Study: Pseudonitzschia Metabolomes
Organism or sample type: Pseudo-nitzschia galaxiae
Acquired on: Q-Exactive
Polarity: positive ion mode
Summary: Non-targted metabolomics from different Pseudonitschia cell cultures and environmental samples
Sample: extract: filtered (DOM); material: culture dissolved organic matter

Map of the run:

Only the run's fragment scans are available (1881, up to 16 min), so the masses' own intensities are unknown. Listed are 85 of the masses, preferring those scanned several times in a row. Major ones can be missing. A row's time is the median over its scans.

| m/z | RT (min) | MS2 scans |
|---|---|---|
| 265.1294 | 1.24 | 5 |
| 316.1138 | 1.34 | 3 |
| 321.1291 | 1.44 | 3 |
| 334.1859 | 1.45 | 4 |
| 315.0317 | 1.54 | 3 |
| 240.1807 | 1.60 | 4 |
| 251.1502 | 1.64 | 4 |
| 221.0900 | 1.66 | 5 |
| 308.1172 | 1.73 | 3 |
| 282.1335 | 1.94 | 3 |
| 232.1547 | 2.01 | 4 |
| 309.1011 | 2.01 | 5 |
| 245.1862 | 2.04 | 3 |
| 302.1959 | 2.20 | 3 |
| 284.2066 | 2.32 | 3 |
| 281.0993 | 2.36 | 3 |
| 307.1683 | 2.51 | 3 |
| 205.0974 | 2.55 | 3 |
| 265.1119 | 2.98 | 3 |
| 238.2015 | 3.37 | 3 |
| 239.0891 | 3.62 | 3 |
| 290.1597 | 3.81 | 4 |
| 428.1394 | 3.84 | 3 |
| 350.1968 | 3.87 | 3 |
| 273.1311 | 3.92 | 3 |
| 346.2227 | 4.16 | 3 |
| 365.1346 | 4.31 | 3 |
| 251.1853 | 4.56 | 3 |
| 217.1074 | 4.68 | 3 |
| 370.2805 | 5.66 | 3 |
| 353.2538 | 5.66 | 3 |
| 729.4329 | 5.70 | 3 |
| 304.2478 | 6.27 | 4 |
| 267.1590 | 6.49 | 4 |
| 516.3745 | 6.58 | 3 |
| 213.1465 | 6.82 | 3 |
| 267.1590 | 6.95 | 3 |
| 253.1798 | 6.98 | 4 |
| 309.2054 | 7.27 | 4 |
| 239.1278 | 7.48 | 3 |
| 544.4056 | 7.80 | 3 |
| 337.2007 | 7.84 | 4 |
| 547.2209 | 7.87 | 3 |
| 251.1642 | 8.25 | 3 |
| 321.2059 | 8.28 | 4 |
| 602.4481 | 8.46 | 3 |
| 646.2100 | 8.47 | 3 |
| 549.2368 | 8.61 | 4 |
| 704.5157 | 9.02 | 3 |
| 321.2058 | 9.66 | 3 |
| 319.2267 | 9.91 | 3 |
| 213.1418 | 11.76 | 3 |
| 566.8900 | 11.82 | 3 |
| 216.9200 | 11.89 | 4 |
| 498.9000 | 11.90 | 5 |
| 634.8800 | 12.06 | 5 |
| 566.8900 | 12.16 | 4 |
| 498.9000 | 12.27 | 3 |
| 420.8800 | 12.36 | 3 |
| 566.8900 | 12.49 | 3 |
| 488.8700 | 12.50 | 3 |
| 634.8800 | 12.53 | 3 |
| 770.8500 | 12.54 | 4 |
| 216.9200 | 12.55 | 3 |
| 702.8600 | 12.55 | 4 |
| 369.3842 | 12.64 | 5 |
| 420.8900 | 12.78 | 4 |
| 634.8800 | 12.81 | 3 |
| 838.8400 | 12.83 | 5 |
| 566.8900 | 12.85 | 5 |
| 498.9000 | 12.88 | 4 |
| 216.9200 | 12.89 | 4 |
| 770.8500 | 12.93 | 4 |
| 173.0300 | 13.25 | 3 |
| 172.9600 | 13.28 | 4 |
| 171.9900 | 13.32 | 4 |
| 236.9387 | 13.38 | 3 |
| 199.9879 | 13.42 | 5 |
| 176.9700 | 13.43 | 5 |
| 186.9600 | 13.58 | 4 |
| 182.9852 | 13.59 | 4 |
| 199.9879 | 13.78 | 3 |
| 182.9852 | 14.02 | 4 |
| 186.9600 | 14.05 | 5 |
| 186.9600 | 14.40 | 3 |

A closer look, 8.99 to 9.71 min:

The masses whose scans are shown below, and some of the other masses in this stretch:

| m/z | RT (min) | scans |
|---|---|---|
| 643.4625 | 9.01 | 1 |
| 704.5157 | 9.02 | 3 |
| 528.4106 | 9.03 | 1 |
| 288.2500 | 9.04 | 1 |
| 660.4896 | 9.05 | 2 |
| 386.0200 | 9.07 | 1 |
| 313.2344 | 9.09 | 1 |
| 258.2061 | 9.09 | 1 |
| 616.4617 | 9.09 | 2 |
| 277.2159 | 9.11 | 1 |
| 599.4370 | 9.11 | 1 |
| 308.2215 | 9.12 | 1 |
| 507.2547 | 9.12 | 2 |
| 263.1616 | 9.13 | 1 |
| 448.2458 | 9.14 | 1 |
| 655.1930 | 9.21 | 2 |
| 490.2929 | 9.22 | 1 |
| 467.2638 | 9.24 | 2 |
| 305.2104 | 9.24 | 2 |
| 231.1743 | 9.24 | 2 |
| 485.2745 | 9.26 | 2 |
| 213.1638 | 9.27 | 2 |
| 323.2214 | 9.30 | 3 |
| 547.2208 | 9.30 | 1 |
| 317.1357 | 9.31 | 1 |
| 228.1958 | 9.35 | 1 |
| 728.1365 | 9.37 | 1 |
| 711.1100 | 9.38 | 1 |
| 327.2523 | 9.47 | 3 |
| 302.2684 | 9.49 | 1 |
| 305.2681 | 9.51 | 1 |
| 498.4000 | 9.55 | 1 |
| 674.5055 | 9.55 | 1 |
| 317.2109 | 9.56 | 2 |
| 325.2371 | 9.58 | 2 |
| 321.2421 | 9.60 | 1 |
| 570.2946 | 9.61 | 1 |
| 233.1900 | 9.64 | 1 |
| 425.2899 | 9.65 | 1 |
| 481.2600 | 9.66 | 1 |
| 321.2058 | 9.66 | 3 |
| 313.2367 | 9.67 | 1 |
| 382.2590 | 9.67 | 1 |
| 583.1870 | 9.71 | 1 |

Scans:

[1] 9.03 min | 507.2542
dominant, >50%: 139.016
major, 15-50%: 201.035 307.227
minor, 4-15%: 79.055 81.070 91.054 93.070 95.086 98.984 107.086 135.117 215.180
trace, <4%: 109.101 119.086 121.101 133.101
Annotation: Low-mass fragments fit 135.117 C10H15+, 107.086 C8H11+, 95.086 C7H11+, 93.070 C7H9+, 81.070 C6H9+, 79.055 C6H7+.

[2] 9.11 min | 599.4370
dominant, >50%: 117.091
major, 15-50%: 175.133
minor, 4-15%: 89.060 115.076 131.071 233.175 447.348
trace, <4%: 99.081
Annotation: [M+H]+ of C30H62O11: PPG (10), CC(O)COC(C)COC(C)COC(C)COC(C)COC(C)COC(C)COC(C)COC(C)COC(C)CO, or an isomer much like it. Confidence 0.95. Likely class: Organooxygen compounds.
Fragment ions:
  89.060 C4H9O2+
  115.076 C6H11O2+
  117.091 C6H13O2+
  131.071 C6H11O3+
  175.133 C9H19O3+
  233.175 C12H25O4+
Possible structures for C30H62O11 [M+H]+ (probability):
  0.50 PPG (10), CC(O)COC(C)COC(C)COC(C)COC(C)COC(C)COC(C)COC(C)COC(C)COC(C)CO
  0.09 CC(O)COC(C)COC(C)COC(C)COC(C)COCC(C)OCC(C)OCC(C)OCC(C)OCC(C)O
  0.41 not listed

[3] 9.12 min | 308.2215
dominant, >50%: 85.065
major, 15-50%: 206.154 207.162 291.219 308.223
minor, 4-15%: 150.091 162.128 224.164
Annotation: Best ion formula, uncertain: C18H30NO3+. Confidence 0.64.
Fragment ions:
  85.065 C5H9O+
  150.091 C9H12NO+
  162.128 C11H16N+
  206.154 C13H20NO+
  207.162 C13H21NO+•
  224.164 C13H22NO2+ (C5H8O lost)
  291.219 C18H29NO2+•
  308.223 C18H30NO3+ precursor

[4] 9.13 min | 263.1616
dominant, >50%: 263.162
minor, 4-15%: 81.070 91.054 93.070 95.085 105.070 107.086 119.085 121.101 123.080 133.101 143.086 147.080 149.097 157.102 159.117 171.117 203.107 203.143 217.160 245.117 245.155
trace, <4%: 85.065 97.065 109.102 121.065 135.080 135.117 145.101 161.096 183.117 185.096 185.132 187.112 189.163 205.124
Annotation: Composition C14H24NaO3+; not identified further. Another ion of the same compound would help confirm this. Confidence 0.95.
Fragment ions:
  81.070 C6H9+
  85.065 C5H9O+
  91.054 C7H7+
  93.070 C7H9+
  95.085 C7H11+
  97.065 C6H9O+
  105.070 C8H9+
  107.086 C8H11+
  109.102 C8H13+
  119.085 C9H11+
  121.065 C8H9O+
  121.101 C9H13+
  123.080 C8H11O+
  133.101 C10H13+
  135.080 C9H11O+
  135.117 C10H15+
  143.086 C11H11+
  145.101 C11H13+
  149.097 C10H13O+
  157.102 C12H13+
  159.117 C12H15+
  161.096 C11H13O+
  171.117 C13H15+
  189.163 C14H21+
  203.143 C14H19O+
  263.162 C14H24NaO3+ precursor

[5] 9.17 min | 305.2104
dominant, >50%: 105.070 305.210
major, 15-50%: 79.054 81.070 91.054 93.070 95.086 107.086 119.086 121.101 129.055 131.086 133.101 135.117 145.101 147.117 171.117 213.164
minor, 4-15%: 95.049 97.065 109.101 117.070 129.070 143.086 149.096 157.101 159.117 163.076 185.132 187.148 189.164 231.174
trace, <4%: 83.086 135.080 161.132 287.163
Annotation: Tentatively the lipid MG 16:4 (C19H30O4, [M+H-H2O]+). Confidence 0.64.
Fragment ions:
  79.054 C6H7+
  81.070 C6H9+
  83.086 C6H11+
  91.054 C7H7+
  93.070 C7H9+
  95.049 C6H7O+
  95.086 C7H11+
  97.065 C6H9O+
  105.070 C8H9+
  107.086 C8H11+
  109.101 C8H13+
  117.070 C9H9+
  119.086 C9H11+
  121.101 C9H13+
  129.055 C6H9O3+
  129.070 C10H9+
  131.086 C10H11+
  133.101 C10H13+
  135.080 C9H11O+
  135.117 C10H15+
  143.086 C11H11+
  145.101 C11H13+
  147.117 C11H15+
  149.096 C10H13O+
  157.101 C12H13+
  159.117 C12H15+
  161.132 C12H17+
  163.076 C10H11O2+
  171.117 C13H15+
  185.132 C14H17+
  187.148 C14H19+
  189.164 C14H21+
  213.164 C16H21+ (C3H8O3 lost)
  231.174 C16H23O+ (C3H6O2 lost)
  305.210 C19H29O3+ precursor

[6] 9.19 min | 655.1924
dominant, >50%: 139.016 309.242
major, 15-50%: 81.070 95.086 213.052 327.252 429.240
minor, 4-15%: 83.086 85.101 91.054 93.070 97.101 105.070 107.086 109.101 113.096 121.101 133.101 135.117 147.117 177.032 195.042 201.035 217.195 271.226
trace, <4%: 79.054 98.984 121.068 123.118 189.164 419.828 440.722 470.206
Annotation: Low-mass fragments fit 135.117 C10H15+, 133.101 C10H13+, 113.096 C7H13O+, 109.101 C8H13+, 107.086 C8H11+, 95.086 C7H11+, 91.054 C7H7+, 83.086 C6H11+, 81.070 C6H9+.

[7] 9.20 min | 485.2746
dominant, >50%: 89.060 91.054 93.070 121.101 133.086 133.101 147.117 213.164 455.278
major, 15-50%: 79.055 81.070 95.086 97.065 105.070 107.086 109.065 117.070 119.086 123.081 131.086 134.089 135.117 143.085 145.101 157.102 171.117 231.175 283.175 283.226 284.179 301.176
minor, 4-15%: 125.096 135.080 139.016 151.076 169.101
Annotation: Composition C25H41O9+; not identified further. This scan alone may not settle the call. Confidence 0.94.
Fragment ions:
  79.055 C6H7+
  81.070 C6H9+
  89.060 C4H9O2+
  91.054 C7H7+
  93.070 C7H9+
  95.086 C7H11+
  97.065 C6H9O+
  105.070 C8H9+
  107.086 C8H11+
  109.065 C7H9O+
  117.070 C9H9+
  119.086 C9H11+
  121.101 C9H13+
  123.081 C8H11O+
  125.096 C8H13O+
  131.086 C10H11+
  133.086 C6H13O3+
  133.101 C10H13+
  135.080 C9H11O+
  135.117 C10H15+
  143.085 C11H11+
  145.101 C11H13+
  147.117 C11H15+
  151.076 C9H11O2+
  157.102 C12H13+
  169.101 C13H13+
  171.117 C13H15+
  213.164 C16H21+
  231.175 C16H23O+
  283.175 C12H27O7+
  283.226 C17H31O3+

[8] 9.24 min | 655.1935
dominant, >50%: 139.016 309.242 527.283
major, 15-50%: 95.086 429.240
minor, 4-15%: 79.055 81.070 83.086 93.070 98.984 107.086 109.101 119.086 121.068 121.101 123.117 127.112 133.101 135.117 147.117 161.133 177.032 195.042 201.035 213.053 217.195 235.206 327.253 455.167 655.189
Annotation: Low-mass fragments fit 147.117 C11H15+, 135.117 C10H15+, 133.101 C10H13+, 127.112 C8H15O+, 123.117 C9H15+, 109.101 C8H13+, 95.086 C7H11+, 93.070 C7H9+, 83.086 C6H11+, 81.070 C6H9+, 79.055 C6H7+.

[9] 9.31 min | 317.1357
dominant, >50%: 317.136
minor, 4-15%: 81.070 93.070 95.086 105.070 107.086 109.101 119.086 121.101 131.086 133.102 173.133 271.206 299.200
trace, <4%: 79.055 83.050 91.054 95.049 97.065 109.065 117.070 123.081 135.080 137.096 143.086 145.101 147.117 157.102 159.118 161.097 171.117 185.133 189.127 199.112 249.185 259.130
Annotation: C16H22NaO5+; most likely C16H22O5 as [M+Na]+. No structure assigned. Confidence 0.91.
Fragment ions:
  79.055 C6H7+
  81.070 C6H9+
  83.050 C5H7O+
  91.054 C7H7+
  93.070 C7H9+
  95.049 C6H7O+
  95.086 C7H11+
  97.065 C6H9O+
  105.070 C8H9+
  107.086 C8H11+
  109.065 C7H9O+
  109.101 C8H13+
  117.070 C9H9+
  119.086 C9H11+
  121.101 C9H13+
  123.081 C8H11O+
  131.086 C10H11+
  133.102 C10H13+
  135.080 C9H11O+
  137.096 C9H13O+
  143.086 C11H11+
  145.101 C11H13+
  147.117 C11H15+
  157.102 C12H13+
  159.118 C12H15+
  161.097 C11H13O+
  171.117 C13H15+
  173.133 C13H17+
  185.133 C14H17+
  189.127 C13H17O+
  199.112 C14H15O+
  259.130 C14H20NaO3+ (C2H2O2 lost)
  317.136 C16H22NaO5+ precursor

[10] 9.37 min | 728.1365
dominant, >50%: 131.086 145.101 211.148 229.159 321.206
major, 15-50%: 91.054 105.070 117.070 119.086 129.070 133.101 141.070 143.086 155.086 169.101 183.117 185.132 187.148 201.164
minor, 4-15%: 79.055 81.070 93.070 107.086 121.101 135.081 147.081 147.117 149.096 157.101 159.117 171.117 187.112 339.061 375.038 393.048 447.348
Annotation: Low-mass fragments fit 171.117 C13H15+, 169.101 C13H13+, 159.117 C12H15+, 157.101 C12H13+, 155.086 C12H11+, 149.096 C10H13O+, 147.117 C11H15+, 145.101 C11H13+, 143.086 C11H11+, 141.070 C11H9+, 135.081 C9H11O+, 133.101 C10H13+, 131.086 C10H11+, 129.070 C10H9+, 121.101 C9H13+, 119.086 C9H11+, 117.070 C9H9+, 107.086 C8H11+, 105.070 C8H9+, 93.070 C7H9+, 91.054 C7H7+, 81.070 C6H9+, 79.055 C6H7+. Commonly read as 91.054 (benzyl or tropylium), though other structures fit.

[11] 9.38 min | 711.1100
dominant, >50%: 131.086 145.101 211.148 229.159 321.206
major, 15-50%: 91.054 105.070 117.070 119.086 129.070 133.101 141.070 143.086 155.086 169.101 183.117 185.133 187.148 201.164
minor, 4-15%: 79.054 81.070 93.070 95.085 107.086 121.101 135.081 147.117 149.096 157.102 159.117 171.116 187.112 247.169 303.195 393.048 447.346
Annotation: Low-mass fragments fit 171.116 C13H15+, 169.101 C13H13+, 159.117 C12H15+, 157.102 C12H13+, 155.086 C12H11+, 149.096 C10H13O+, 147.117 C11H15+, 145.101 C11H13+, 143.086 C11H11+, 141.070 C11H9+, 135.081 C9H11O+, 133.101 C10H13+, 131.086 C10H11+, 129.070 C10H9+, 121.101 C9H13+, 119.086 C9H11+, 117.070 C9H9+, 107.086 C8H11+, 105.070 C8H9+, 95.085 C7H11+, 93.070 C7H9+, 91.054 C7H7+, 81.070 C6H9+, 79.054 C6H7+. Commonly read as 91.054 (benzyl or tropylium), though other structures fit.

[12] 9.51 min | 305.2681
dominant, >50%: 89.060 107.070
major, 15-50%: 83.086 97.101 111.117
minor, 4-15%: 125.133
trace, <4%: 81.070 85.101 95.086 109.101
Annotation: Low-mass fragments fit 107.070 C4H11O3+, 97.101 C7H13+, 89.060 C4H9O2+, 83.086 C6H11+. Commonly read as 89.060 (polyethylene glycol unit), though other structures fit. Ranked ion formulas (unconfirmed): C17H37O4+ 0.45.

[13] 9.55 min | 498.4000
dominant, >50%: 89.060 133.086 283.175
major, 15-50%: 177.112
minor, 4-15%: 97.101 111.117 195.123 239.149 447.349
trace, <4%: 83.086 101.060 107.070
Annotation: Best ion formula, uncertain: C25H56NO8+. Confidence 0.67.
Fragment ions:
  89.060 C4H9O2+
  97.101 C7H13+
  111.117 C8H15+
  133.086 C6H13O3+
  177.112 C8H17O4+
  195.123 C8H19O5+
  239.149 C10H23O6+
  283.175 C12H27O7+
Possible structures for C25H52O8 [M+NH4]+ (probability):
  0.09 OCCCCCCCCCCCCCOCCOCCOCCOCCOCCOCCO (in silico)
  0.03 CCCCCCCCCCCC(O)COCCOCCOCCOCCOCCOCCO (in silico)
  0.88 not listed

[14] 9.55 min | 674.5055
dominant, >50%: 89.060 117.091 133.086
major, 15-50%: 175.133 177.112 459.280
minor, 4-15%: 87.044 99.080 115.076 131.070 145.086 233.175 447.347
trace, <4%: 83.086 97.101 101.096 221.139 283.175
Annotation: C33H72NO12+; most likely C33H68O12 as [M+NH4]+. No structure assigned. Confidence 0.96. Likely class: Organooxygen compounds.
Fragment ions:
  87.044 C4H7O2+
  89.060 C4H9O2+
  99.080 C6H11O+
  115.076 C6H11O2+
  117.091 C6H13O2+
  131.070 C6H11O3+
  133.086 C6H13O3+
  145.086 C7H13O3+
  175.133 C9H19O3+
  177.112 C8H17O4+
  233.175 C12H25O4+
  459.280 C20H43O11+
Possible structures for C33H68O12 [M+NH4]+ (probability):
  0.15 CCCCCCCCOCC(C)OCC(C)OCC(C)OCCOCCOCCOCCOCCOCCOCCOCCO (in silico)
  0.85 not listed

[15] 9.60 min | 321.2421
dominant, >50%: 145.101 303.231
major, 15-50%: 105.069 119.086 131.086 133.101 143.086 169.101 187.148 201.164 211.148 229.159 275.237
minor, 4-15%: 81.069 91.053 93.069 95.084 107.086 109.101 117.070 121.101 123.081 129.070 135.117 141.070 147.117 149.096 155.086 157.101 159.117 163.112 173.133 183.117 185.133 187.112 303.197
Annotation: Composition C20H33O3+; not identified further. Confidence 1.00.
Fragment ions:
  107.086 C8H11+
  109.101 C8H13+
  117.070 C9H9+
  119.086 C9H11+
  121.101 C9H13+
  123.081 C8H11O+
  129.070 C10H9+
  131.086 C10H11+
  133.101 C10H13+
  135.117 C10H15+
  141.070 C11H9+
  143.086 C11H11+
  145.101 C11H13+
  147.117 C11H15+
  149.096 C10H13O+
  155.086 C12H11+
  157.101 C12H13+
  159.117 C12H15+
  163.112 C11H15O+
  169.101 C13H13+
  173.133 C13H17+
  187.148 C14H19+
  201.164 C15H21+
  275.237 C19H31O+ (CH2O2 lost)
  303.231 C20H31O2+ (H2O lost)

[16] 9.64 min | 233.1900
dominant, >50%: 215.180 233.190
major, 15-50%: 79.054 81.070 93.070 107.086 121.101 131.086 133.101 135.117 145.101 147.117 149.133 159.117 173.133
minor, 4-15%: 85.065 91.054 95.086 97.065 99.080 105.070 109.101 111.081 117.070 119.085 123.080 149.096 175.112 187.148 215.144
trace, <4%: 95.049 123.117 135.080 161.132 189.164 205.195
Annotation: Composition C16H25O+; not identified further. Confidence 1.00.
Fragment ions:
  79.054 C6H7+
  81.070 C6H9+
  85.065 C5H9O+
  91.054 C7H7+
  93.070 C7H9+
  95.049 C6H7O+
  95.086 C7H11+
  97.065 C6H9O+
  99.080 C6H11O+
  105.070 C8H9+
  107.086 C8H11+
  109.101 C8H13+
  111.081 C7H11O+
  117.070 C9H9+
  119.085 C9H11+
  121.101 C9H13+
  123.080 C8H11O+
  123.117 C9H15+
  131.086 C10H11+
  133.101 C10H13+
  135.080 C9H11O+ (C7H14 lost)
  135.117 C10H15+ (C6H10O lost)
  145.101 C11H13+ (C5H12O lost)
  147.117 C11H15+ (C5H10O lost)
  149.096 C10H13O+ (C6H12 lost)
  149.133 C11H17+ (C5H8O lost)
  159.117 C12H15+ (C4H10O lost)
  161.132 C12H17+ (C4H8O lost)
  173.133 C13H17+ (C3H8O lost)
  175.112 C12H15O+ (C4H10 lost)
  187.148 C14H19+ (C2H6O lost)
  189.164 C14H21+ (C2H4O lost)
  205.195 C15H25+ (CO lost)
  215.180 C16H23+ (H2O lost)
  233.190 C16H25O+ precursor

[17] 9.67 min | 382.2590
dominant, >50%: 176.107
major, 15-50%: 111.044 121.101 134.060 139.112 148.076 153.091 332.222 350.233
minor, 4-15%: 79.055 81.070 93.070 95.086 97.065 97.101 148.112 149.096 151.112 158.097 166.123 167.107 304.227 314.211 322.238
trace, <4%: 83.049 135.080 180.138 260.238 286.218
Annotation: Composition C21H36NO5+; not identified further. Confidence 0.99.
Fragment ions:
  79.055 C6H7+
  81.070 C6H9+
  93.070 C7H9+
  95.086 C7H11+
  97.065 C6H9O+
  97.101 C7H13+
  111.044 C6H7O2+
  121.101 C9H13+
  134.060 C8H8NO+
  139.112 C9H15O+
  148.076 C9H10NO+
  148.112 C10H14N+
  149.096 C10H13O+
  151.112 C10H15O+
  153.091 C9H13O2+
  158.097 C11H12N+
  166.123 C10H16NO+
  167.107 C10H15O2+
  176.107 C11H14NO+
  304.227 C19H30NO2+ (C2H6O3 lost)
  314.211 C20H28NO2+
  322.238 C19H32NO3+ (C2H4O2 lost)
  332.222 C20H30NO3+
  350.233 C20H32NO4+ (CH4O lost)

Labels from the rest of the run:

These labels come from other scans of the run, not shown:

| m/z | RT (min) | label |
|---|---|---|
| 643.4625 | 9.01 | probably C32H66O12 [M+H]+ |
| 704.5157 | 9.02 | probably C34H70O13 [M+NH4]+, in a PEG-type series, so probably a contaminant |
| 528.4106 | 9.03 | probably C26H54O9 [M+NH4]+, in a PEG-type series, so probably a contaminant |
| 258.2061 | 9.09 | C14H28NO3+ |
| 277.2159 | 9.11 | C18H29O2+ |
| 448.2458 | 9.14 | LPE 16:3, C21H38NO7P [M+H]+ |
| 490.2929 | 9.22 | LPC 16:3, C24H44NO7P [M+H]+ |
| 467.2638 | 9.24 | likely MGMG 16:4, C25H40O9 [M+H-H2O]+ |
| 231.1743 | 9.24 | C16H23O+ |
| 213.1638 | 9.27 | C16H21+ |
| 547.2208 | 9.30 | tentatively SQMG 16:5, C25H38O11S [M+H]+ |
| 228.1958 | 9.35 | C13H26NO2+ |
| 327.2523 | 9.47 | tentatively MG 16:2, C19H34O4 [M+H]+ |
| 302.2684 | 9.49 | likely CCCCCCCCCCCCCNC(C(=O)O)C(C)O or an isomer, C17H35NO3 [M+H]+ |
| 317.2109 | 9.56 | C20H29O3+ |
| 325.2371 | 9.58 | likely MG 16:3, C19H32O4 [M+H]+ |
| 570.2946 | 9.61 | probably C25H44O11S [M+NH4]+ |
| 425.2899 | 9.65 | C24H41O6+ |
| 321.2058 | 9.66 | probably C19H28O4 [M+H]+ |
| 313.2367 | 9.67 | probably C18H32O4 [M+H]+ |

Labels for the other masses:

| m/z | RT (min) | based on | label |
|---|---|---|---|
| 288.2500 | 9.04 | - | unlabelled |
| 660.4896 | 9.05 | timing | probably [M+NH4]+ of the molecule that gives 643.4625 (C32H66O12) |
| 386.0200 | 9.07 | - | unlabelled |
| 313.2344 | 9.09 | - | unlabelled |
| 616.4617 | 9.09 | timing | probably [M+NH4]+ of the molecule that gives 599.4370 (PPG (10) or an isomer), usually a lab contaminant |
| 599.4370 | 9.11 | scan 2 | PPG (10) or an isomer, C30H62O11 [M+H]+, usually a lab contaminant |
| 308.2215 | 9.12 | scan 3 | tentatively C18H30NO3+ |
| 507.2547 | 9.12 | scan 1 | unlabelled |
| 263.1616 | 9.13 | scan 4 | probably C14H24NaO3+ |
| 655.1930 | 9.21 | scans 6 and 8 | unlabelled |
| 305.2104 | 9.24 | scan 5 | tentatively MG 16:4, C19H30O4 [M+H-H2O]+ |
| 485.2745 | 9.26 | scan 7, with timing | probably [M+H]+ of the molecule that gives 467.2638 (likely MGMG 16:4) |
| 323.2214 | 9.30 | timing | probably [M+H]+ of the molecule that gives 305.2104 (tentatively MG 16:4) |
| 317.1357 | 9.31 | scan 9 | probably C16H22O5 [M+Na]+ |
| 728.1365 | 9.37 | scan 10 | unlabelled |
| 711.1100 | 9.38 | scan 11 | unlabelled |
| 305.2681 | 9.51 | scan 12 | unlabelled |
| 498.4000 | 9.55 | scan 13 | tentatively C25H56NO8+ |
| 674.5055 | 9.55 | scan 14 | probably C33H68O12 [M+NH4]+ |
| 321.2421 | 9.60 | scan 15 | C20H33O3+ |
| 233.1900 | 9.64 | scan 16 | C16H25O+ |
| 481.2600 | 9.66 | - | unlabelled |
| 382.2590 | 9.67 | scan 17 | C21H36NO5+ |
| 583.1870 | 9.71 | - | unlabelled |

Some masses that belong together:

- At 9.01 min, 2 masses probably come from one molecule, C32H66O12: 643.4625 [M+H]+ and 660.4896 [M+NH4]+.
- At 9.11 min, 2 masses probably come from one molecule, PPG (10) or an isomer (C30H62O11), usually a lab contaminant: 599.4370 [M+H]+ and 616.4617 [M+NH4]+.
- At 9.24 min, 2 masses probably come from one molecule, likely MGMG 16:4 (C25H40O9): 467.2638 [M+H-H2O]+ and 485.2745 [M+H]+.
- At 9.24 min, 2 masses probably come from one molecule, tentatively MG 16:4 (C19H30O4): 305.2104 [M+H-H2O]+ and 323.2214 [M+H]+.